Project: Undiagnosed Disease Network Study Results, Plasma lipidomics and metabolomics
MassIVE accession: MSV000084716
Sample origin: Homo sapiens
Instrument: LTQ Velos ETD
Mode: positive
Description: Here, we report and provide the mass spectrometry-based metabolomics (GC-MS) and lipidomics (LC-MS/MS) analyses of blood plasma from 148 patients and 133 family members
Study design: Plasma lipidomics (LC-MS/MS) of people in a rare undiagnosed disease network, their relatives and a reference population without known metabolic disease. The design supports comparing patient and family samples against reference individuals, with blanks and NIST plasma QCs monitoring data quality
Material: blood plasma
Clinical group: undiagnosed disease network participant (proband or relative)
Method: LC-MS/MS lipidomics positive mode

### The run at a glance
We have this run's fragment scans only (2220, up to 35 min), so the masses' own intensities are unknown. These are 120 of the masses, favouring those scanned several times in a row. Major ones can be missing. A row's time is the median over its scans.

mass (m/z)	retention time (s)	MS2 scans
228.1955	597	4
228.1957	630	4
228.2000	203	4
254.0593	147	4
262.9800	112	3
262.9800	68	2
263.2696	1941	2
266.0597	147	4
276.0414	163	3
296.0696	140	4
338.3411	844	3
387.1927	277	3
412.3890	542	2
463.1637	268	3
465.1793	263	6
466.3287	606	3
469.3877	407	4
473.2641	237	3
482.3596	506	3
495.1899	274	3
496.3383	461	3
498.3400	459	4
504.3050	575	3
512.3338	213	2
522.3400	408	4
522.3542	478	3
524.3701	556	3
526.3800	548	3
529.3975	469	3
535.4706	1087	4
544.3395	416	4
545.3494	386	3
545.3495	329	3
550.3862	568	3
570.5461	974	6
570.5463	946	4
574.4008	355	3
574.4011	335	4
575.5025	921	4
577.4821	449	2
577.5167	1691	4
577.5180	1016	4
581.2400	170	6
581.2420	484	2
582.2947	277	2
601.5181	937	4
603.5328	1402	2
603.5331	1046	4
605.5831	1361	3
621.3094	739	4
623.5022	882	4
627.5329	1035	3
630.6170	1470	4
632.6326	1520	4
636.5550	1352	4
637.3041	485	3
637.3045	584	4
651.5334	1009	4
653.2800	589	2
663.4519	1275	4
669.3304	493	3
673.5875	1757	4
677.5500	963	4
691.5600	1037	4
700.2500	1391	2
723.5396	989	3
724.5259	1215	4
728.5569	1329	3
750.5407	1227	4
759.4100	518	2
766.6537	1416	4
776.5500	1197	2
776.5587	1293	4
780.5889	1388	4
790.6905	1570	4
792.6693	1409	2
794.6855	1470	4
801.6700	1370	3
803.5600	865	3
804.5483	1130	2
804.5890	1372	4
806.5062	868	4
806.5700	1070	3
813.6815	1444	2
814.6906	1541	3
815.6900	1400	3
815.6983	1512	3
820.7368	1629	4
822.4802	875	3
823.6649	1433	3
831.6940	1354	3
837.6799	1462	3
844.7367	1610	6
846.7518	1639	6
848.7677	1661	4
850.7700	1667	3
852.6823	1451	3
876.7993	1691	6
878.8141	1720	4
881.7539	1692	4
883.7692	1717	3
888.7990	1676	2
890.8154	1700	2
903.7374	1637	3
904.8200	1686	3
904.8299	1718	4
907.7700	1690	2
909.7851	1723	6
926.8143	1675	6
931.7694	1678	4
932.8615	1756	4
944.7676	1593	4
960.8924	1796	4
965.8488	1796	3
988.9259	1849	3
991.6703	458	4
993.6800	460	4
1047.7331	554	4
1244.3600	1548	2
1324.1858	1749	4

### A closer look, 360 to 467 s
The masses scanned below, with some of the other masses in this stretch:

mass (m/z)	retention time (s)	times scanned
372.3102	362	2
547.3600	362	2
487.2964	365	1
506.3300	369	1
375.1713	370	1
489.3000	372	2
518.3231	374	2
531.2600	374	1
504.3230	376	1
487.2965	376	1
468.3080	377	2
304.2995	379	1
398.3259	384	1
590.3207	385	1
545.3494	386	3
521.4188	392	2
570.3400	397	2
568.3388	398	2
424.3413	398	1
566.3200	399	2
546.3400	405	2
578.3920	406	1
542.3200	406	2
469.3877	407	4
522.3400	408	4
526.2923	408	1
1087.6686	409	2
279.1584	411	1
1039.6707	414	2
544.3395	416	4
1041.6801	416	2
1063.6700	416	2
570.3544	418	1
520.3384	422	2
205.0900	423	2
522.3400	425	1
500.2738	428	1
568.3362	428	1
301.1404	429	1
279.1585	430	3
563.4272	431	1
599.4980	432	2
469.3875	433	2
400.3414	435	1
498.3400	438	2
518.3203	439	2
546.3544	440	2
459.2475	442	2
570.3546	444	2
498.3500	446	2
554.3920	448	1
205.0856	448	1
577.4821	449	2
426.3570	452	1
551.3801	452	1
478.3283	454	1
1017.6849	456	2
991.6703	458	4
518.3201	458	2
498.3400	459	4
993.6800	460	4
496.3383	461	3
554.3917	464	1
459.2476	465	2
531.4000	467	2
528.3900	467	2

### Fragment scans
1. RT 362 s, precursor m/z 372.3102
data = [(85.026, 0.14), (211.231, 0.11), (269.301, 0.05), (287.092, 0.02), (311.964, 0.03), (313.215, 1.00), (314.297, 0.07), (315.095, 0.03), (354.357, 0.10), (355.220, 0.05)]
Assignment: Best ion formula, uncertain: C21H42NO4+. Much of the strong signal is not assigned to this ion.

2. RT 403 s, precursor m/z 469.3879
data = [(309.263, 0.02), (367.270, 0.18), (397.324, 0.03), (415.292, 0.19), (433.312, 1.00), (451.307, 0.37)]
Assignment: Best ion formula, uncertain: C28H53O5+. A better scan would help confirm this. Much of the strong signal is not assigned to this ion.

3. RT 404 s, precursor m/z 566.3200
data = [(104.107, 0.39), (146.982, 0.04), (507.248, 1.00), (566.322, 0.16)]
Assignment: Likely the lipid LPC 20:4 (C28H50NO7P, [M+Na]+). Confidence 0.89.
Peak assignments: 104.107 = C5H14NO+; 146.982 = C2H5NaO4P+; 507.248 = C25H41NaO7P+; 566.322 = C28H50NNaO7P+ precursor

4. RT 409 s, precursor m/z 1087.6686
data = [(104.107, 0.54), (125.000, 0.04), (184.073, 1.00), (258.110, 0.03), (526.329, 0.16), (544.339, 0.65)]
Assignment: Best ion formula, uncertain: C56H101N2O14P2+. Confidence 0.59.
Peak assignments: 104.107 = C5H14NO+; 184.073 = C5H15NO4P+

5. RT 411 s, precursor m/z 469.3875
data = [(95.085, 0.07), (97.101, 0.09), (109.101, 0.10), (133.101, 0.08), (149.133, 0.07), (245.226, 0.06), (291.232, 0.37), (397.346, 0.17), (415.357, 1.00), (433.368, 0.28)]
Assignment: Likely formula C28H52O5 ([M+H]+, ion C28H53O5+). Confidence 0.71.
Peak assignments: 95.085 = C7H11+; 97.101 = C7H13+; 109.101 = C8H13+; 133.101 = C10H13+; 149.133 = C11H17+; 245.226 = C18H29+; 397.346 = C28H45O+; 415.357 = C28H47O2+; 433.368 = C28H49O3+

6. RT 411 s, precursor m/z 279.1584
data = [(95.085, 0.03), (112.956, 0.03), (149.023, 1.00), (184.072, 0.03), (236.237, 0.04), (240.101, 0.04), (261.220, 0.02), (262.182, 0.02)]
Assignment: Tentatively Dibutyl phthalate, CCCCOC(=O)c1ccccc1C(=O)OCCCC or a related isomer (C16H22O4, [M+H]+). Confidence 0.51. Likely class: Benzene and substituted derivatives.
Peak assignments: 149.023 = C8H5O3+

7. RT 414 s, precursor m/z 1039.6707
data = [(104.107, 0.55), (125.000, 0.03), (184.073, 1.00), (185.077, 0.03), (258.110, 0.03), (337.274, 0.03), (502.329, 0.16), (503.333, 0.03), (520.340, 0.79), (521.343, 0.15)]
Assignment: Best ion formula, uncertain: C52H101N2O14P2+. Confidence 0.84.
Peak assignments: 104.107 = C5H14NO+; 184.073 = C5H15NO4P+

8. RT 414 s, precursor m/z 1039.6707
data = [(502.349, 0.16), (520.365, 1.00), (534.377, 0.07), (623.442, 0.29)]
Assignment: Best ion formula, uncertain: C52H101N2O14P2+. A better scan would help confirm this. Much of the strong signal is not assigned to this ion.

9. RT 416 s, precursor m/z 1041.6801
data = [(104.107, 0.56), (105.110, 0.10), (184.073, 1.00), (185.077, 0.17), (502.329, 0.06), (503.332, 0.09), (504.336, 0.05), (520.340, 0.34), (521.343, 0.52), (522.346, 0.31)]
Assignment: Best ion formula, uncertain: C52H101N2O14P2+. What was isolated is the M+2 isotope of that ion. Confidence 0.64.

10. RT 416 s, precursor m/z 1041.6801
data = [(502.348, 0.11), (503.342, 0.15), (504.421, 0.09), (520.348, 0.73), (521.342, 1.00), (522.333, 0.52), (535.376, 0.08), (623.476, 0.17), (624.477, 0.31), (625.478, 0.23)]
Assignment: Best ion formula, uncertain: C52H101N2O14P2+. What was isolated is the M+2 isotope of that ion.

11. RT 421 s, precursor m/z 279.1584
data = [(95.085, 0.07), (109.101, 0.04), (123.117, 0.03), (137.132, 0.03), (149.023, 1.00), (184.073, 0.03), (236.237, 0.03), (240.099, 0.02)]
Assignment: Tentatively Dibutyl phthalate, CCCCOC(=O)c1ccccc1C(=O)OCCCC or a related isomer (C16H22O4, [M+H]+). Confidence 0.51.
Peak assignments: 95.085 = C7H11+; 149.023 = C8H5O3+

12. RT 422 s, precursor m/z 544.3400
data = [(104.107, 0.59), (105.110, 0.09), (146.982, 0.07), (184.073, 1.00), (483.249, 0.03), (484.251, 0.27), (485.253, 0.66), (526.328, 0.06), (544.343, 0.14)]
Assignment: Likely the lipid LPC 20:4 (C28H50NO7P, [M+H]+). Confidence 0.85.
Peak assignments: 104.107 = C5H14NO+; 184.073 = C5H15NO4P+; 526.328 = C28H49NO6P+; 544.343 = C28H51NO7P+ precursor

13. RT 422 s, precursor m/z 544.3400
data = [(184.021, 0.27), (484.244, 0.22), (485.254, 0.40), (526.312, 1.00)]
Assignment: Composition C28H51NO7P+; not identified further. A better scan would help confirm this. Much of the strong signal is not assigned to this ion.

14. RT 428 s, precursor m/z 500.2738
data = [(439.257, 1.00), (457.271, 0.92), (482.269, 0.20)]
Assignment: Composition C23H44NNaO7P+; not identified further. A better scan would help confirm this.

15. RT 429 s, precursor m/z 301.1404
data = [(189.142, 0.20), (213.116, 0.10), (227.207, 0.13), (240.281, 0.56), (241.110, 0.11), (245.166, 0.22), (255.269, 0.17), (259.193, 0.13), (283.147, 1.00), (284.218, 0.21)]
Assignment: Composition C16H22NaO4+; not identified further. This ion alone may not settle the call. Much of the strong signal is not assigned to this ion.

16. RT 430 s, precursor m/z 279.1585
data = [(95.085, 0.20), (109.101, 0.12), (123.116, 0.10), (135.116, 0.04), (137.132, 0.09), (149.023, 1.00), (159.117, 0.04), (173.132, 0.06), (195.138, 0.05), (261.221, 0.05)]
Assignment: Likely formula C16H22O4 ([M+H]+, ion C16H23O4+). Confidence 0.94.
Peak assignments: 95.085 = C7H11+; 109.101 = C8H13+; 123.116 = C9H15+; 135.116 = C10H15+; 137.132 = C10H17+; 149.023 = C8H5O3+; 173.132 = C13H17+; 195.138 = C12H19O2+

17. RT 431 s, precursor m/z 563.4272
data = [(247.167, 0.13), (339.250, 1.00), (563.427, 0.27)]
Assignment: Best ion formula, uncertain: C32H60NaO6+. Confidence 0.69.
Peak assignments: 247.167 = C14H24NaO2+; 339.250 = C18H36NaO4+; 563.427 = C32H60NaO6+ precursor

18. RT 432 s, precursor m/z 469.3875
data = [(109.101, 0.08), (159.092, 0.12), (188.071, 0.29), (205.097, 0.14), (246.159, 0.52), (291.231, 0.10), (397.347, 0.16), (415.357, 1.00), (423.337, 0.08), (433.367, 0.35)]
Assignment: Best ion formula, uncertain: C28H53O5+. A better scan would help confirm this. Confidence 0.69.
Peak assignments: 109.101 = C8H13+; 397.347 = C28H45O+; 415.357 = C28H47O2+; 433.367 = C28H49O3+

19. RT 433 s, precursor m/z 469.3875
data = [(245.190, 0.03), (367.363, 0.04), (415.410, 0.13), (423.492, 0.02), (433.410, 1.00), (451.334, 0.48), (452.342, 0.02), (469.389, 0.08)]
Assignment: Best ion formula, uncertain: C28H53O5+. A better scan would help confirm this. Much of the strong signal is not assigned to this ion.

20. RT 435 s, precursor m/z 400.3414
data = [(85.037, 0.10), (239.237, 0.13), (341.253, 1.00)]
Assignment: Best ion formula, uncertain: C23H46NO4+.

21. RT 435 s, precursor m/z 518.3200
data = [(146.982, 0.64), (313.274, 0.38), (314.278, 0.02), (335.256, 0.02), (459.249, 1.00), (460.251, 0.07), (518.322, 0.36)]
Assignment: Tentatively the lipid LPC 16:0 (C24H50NO7P, [M+Na]+). Confidence 0.64.
Peak assignments: 146.982 = C2H5NaO4P+; 313.274 = C19H37O3+; 459.249 = C21H41NaO7P+; 518.322 = C24H50NNaO7P+ precursor

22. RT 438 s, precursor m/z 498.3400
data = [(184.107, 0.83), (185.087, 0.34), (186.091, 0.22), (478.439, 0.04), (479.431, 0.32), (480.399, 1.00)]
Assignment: Best ion formula, uncertain: C27H48NO7+. A better scan would help confirm this. Much of the strong signal is not assigned to this ion.

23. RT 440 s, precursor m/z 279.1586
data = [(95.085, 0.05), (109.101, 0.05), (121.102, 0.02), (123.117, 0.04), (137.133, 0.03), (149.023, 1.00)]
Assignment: Tentatively Dibutyl phthalate, CCCCOC(=O)c1ccccc1C(=O)OCCCC or a related isomer (C16H22O4, [M+H]+). Confidence 0.52.
Peak assignments: 95.085 = C7H11+; 109.101 = C8H13+; 149.023 = C8H5O3+

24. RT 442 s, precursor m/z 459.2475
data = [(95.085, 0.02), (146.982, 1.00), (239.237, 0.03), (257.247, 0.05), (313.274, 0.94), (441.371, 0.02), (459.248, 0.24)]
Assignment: Tentatively C=COP(=O)(O)OCC(O)COC(=O)CCCCCCCCCCCCCCC or a related isomer (C21H41O7P, [M+Na]+). Confidence 0.51. Likely class: Glycerophospholipids.
Peak assignments: 146.982 = C2H5NaO4P+; 257.247 = C16H33O2+; 313.274 = C19H37O3+; 459.248 = C21H41NaO7P+ precursor
Structure candidates for C21H41O7P [M+Na]+, most likely first: C=COP(=O)(O)OCC(O)COC(=O)CCCCCCCCCCCCCCC 25%; CCCCCCCCCCCCCCCC(=O)OCC(O)COP1(=O)OCCO1 (in silico) 10%; something else 65%

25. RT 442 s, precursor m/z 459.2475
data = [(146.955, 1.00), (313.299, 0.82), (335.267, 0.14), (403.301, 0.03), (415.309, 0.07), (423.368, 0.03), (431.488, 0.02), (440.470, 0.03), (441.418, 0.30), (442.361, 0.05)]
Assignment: Best ion formula, uncertain: C21H41NaO7P+. A better scan would help confirm this. Much of the strong signal is not assigned to this ion.

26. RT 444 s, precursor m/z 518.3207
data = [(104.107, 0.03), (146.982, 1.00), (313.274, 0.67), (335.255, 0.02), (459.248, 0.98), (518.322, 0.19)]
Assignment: Tentatively the lipid LPC 16:0 (C24H50NO7P, [M+Na]+). Confidence 0.64.
Peak assignments: 146.982 = C2H5NaO4P+; 313.274 = C19H37O3+; 459.248 = C21H41NaO7P+; 518.322 = C24H50NNaO7P+ precursor

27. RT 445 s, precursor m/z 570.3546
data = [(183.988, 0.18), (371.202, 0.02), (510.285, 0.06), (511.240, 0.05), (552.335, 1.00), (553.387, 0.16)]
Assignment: Composition C30H53NO7P+; not identified further. A better scan would help confirm this. Much of the strong signal is not assigned to this ion.

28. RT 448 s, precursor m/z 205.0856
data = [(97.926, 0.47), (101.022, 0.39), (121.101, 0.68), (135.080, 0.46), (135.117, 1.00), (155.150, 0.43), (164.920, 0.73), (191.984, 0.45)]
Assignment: Best ion formula, uncertain: C12H13O3+. A better scan would help confirm this.

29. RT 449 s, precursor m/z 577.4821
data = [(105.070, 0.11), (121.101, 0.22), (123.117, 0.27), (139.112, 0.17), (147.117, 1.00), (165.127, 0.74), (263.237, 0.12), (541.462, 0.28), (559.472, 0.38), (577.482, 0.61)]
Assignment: Best ion formula, uncertain: C36H65O5+. A better scan would help confirm this. Confidence 0.73.
Peak assignments: 105.070 = C8H9+; 121.101 = C9H13+; 123.117 = C9H15+; 139.112 = C9H15O+; 147.117 = C11H15+; 165.127 = C11H17O+; 263.237 = C18H31O+; 541.462 = C36H61O3+; 559.472 = C36H63O4+; 577.482 = C36H65O5+ precursor

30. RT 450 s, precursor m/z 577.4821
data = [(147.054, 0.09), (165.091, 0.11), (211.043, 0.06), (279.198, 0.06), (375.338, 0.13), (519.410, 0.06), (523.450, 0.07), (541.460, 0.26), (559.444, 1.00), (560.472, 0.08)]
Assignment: Best ion formula, uncertain: C36H65O5+. A better scan would help confirm this. Much of the strong signal is not assigned to this ion.

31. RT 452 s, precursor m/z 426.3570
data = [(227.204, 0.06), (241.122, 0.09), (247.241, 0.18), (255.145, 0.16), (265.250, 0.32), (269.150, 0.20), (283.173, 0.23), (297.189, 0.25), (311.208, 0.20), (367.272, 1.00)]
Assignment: Best ion formula, uncertain: C25H48NO4+.

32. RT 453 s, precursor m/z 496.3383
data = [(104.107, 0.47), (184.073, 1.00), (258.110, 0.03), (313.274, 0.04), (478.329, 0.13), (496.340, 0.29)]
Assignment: Lipid: LPC 16:0 (C24H50NO7P, [M+H]+). Branching and the place of the chain on the backbone are not determined.
Peak assignments: 104.107 = C5H14NO+; 184.073 = C5H15NO4P+; 313.274 = C19H37O3+; 478.329 = C24H49NO6P+; 496.340 = C24H51NO7P+ precursor

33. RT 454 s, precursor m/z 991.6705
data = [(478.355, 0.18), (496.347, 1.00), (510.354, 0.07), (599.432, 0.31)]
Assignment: Appears at about the same time as scan 32, and the two masses fit one molecule, C24H50NO7P, as [M+H]+ there and [2M+H]+ here. Tentatively the lipid LPC 16:0 (C24H50NO7P, [2M+H]+). This ion alone may not settle the call. Confidence 0.66.
Peak assignments: 510.354 = C25H53NO7P+; 599.432 = C29H65N2O6P2+

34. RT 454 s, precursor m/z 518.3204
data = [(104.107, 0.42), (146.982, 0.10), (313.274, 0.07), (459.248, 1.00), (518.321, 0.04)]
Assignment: Appears at about the same time as scan 32, and the two masses fit one molecule, C24H50NO7P, as [M+H]+ there and [M+Na]+ here. Likely the lipid LPC 16:0 (C24H50NO7P, [M+Na]+). Confidence 0.73.
Peak assignments: 104.107 = C5H14NO+; 146.982 = C2H5NaO4P+; 313.274 = C19H37O3+; 459.248 = C21H41NaO7P+; 518.321 = C24H50NNaO7P+ precursor

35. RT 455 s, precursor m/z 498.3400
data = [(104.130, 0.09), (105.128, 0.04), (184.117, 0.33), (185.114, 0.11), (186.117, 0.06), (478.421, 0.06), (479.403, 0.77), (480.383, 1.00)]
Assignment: Best ion formula, uncertain: C27H48NO7+. A better scan would help confirm this. Much of the strong signal is not assigned to this ion.

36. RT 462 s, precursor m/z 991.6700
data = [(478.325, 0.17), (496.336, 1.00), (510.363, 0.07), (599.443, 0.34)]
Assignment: Elutes with scan 32, and the two masses fit one molecule, C24H50NO7P, as [M+H]+ there and [2M+H]+ here. That would make the ion C48H101N2O14P2+.

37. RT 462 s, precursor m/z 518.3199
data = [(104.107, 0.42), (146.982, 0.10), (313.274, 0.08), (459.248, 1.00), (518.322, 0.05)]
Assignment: Comes out with scan 32, and the two masses fit one molecule, C24H50NO7P, as [M+H]+ there and [M+Na]+ here. Likely the lipid LPC 16:0 (C24H50NO7P, [M+Na]+). Confidence 0.73.
Peak assignments: 104.107 = C5H14NO+; 146.982 = C2H5NaO4P+; 313.274 = C19H37O3+; 459.248 = C21H41NaO7P+; 518.322 = C24H50NNaO7P+ precursor

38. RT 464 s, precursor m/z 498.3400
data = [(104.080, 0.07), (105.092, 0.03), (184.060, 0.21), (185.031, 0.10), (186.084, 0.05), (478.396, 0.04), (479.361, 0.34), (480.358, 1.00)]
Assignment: Best ion formula, uncertain: C27H48NO7+. A better scan would help confirm this. Much of the strong signal is not assigned to this ion.

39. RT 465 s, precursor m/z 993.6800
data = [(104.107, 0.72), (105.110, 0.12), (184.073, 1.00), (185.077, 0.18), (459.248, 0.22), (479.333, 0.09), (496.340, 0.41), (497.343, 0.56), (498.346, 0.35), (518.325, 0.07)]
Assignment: Best ion formula, uncertain: C48H101N2O14P2+. What was isolated is the M+2 isotope of that ion. Confidence 0.71.

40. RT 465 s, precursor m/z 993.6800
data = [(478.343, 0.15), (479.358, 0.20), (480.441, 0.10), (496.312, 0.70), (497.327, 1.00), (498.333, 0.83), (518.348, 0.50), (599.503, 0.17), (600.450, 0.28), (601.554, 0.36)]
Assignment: Best ion formula, uncertain: C48H101N2O14P2+. What was isolated is the M+2 isotope of that ion. Confidence 0.71.

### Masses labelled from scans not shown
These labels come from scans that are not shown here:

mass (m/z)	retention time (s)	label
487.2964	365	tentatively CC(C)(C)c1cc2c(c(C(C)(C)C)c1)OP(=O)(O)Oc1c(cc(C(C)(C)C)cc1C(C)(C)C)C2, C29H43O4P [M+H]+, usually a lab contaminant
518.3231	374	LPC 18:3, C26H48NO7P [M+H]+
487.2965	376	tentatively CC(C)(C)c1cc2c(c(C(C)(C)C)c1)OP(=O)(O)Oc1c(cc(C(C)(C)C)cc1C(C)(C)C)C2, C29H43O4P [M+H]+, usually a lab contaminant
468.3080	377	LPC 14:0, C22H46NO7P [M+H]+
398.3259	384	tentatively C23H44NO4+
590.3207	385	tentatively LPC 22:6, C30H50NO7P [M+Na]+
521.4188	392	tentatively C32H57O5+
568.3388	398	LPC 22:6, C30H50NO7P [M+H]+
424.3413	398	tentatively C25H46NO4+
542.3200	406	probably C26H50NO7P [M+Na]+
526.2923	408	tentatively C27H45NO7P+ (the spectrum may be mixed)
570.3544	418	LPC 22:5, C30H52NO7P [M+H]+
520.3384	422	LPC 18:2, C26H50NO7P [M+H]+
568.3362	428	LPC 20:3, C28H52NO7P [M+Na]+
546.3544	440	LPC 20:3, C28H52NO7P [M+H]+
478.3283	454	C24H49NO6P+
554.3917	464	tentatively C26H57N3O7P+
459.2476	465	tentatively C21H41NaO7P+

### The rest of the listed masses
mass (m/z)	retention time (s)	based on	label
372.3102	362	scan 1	tentatively C21H42NO4+ (the spectrum may be mixed)
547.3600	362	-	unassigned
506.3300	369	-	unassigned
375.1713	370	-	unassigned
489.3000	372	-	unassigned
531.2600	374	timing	probably [M+2Na-H]+ of the molecule that gives 487.2965 (C29H43O4P), usually a lab contaminant
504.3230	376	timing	probably [M+NH4]+ of the molecule that gives 487.2965 (C29H43O4P), usually a lab contaminant
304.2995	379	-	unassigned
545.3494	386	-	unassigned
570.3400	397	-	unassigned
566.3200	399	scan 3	likely LPC 20:4, C28H50NO7P [M+Na]+
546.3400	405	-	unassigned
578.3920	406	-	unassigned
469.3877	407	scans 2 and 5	probably C28H52O5 [M+H]+
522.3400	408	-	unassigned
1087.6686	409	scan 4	tentatively C56H101N2O14P2+
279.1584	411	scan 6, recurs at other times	tentatively Dibutyl phthalate or an isomer, C16H22O4 [M+H]+, usually a lab contaminant (perhaps background, or a peak's tail)
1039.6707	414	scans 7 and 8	tentatively C52H101N2O14P2+
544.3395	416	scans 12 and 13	likely LPC 20:4, C28H50NO7P [M+H]+
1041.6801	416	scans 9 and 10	perhaps an isotope peak of C52H101N2O14P2+
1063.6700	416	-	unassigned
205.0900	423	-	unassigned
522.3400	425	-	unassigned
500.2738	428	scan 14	probably C23H44NNaO7P+
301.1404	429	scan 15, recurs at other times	probably C16H22NaO4+ (the spectrum may be mixed) (perhaps background, or a peak's tail)
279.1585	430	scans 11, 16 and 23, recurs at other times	tentatively Dibutyl phthalate or an isomer, C16H22O4 [M+H]+, usually a lab contaminant (perhaps background, or a peak's tail)
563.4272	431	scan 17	tentatively C32H60NaO6+
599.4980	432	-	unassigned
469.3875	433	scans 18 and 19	tentatively C28H53O5+
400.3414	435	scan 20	tentatively C23H46NO4+
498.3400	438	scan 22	tentatively C27H48NO7+ (the spectrum may be mixed)
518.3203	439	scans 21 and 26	tentatively LPC 16:0, C24H50NO7P [M+Na]+
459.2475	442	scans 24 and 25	tentatively C=COP(=O)(O)OCC(O)COC(=O)CCCCCCCCCCCCCCC or an isomer, C21H41O7P [M+Na]+
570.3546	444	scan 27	probably C30H53NO7P+ (the spectrum may be mixed)
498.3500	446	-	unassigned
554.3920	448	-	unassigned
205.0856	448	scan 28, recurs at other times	tentatively C12H13O3+ (perhaps background, or a peak's tail)
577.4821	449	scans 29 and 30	tentatively C36H65O5+
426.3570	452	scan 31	tentatively C25H48NO4+
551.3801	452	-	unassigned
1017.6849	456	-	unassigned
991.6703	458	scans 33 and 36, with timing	probably [2M+H]+ of the molecule that gives 496.3383 (LPC 16:0)
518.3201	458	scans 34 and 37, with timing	probably [M+Na]+ of the molecule that gives 496.3383 (LPC 16:0)
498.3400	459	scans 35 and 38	tentatively C27H48NO7+ (the spectrum may be mixed)
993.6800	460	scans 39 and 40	perhaps an isotope peak of C48H101N2O14P2+
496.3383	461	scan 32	LPC 16:0, C24H50NO7P [M+H]+
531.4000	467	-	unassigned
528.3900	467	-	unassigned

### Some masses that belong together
- At 376 s, 3 masses probably come from one molecule, tentatively CC(C)(C)c1cc2c(c(C(C)(C)C)c1)OP(=O)(O)Oc1c(cc(C(C)(C)C)cc1C(C)(C)C)C2 (C29H43O4P), usually a lab contaminant: 487.2965 [M+H]+, 504.3230 [M+NH4]+ and 531.2600 [M+2Na-H]+.
- At 461 s, 3 masses probably come from one molecule, LPC 16:0 (C24H50NO7P): 496.3383 [M+H]+, 518.3201 [M+Na]+ and 991.6703 [2M+H]+.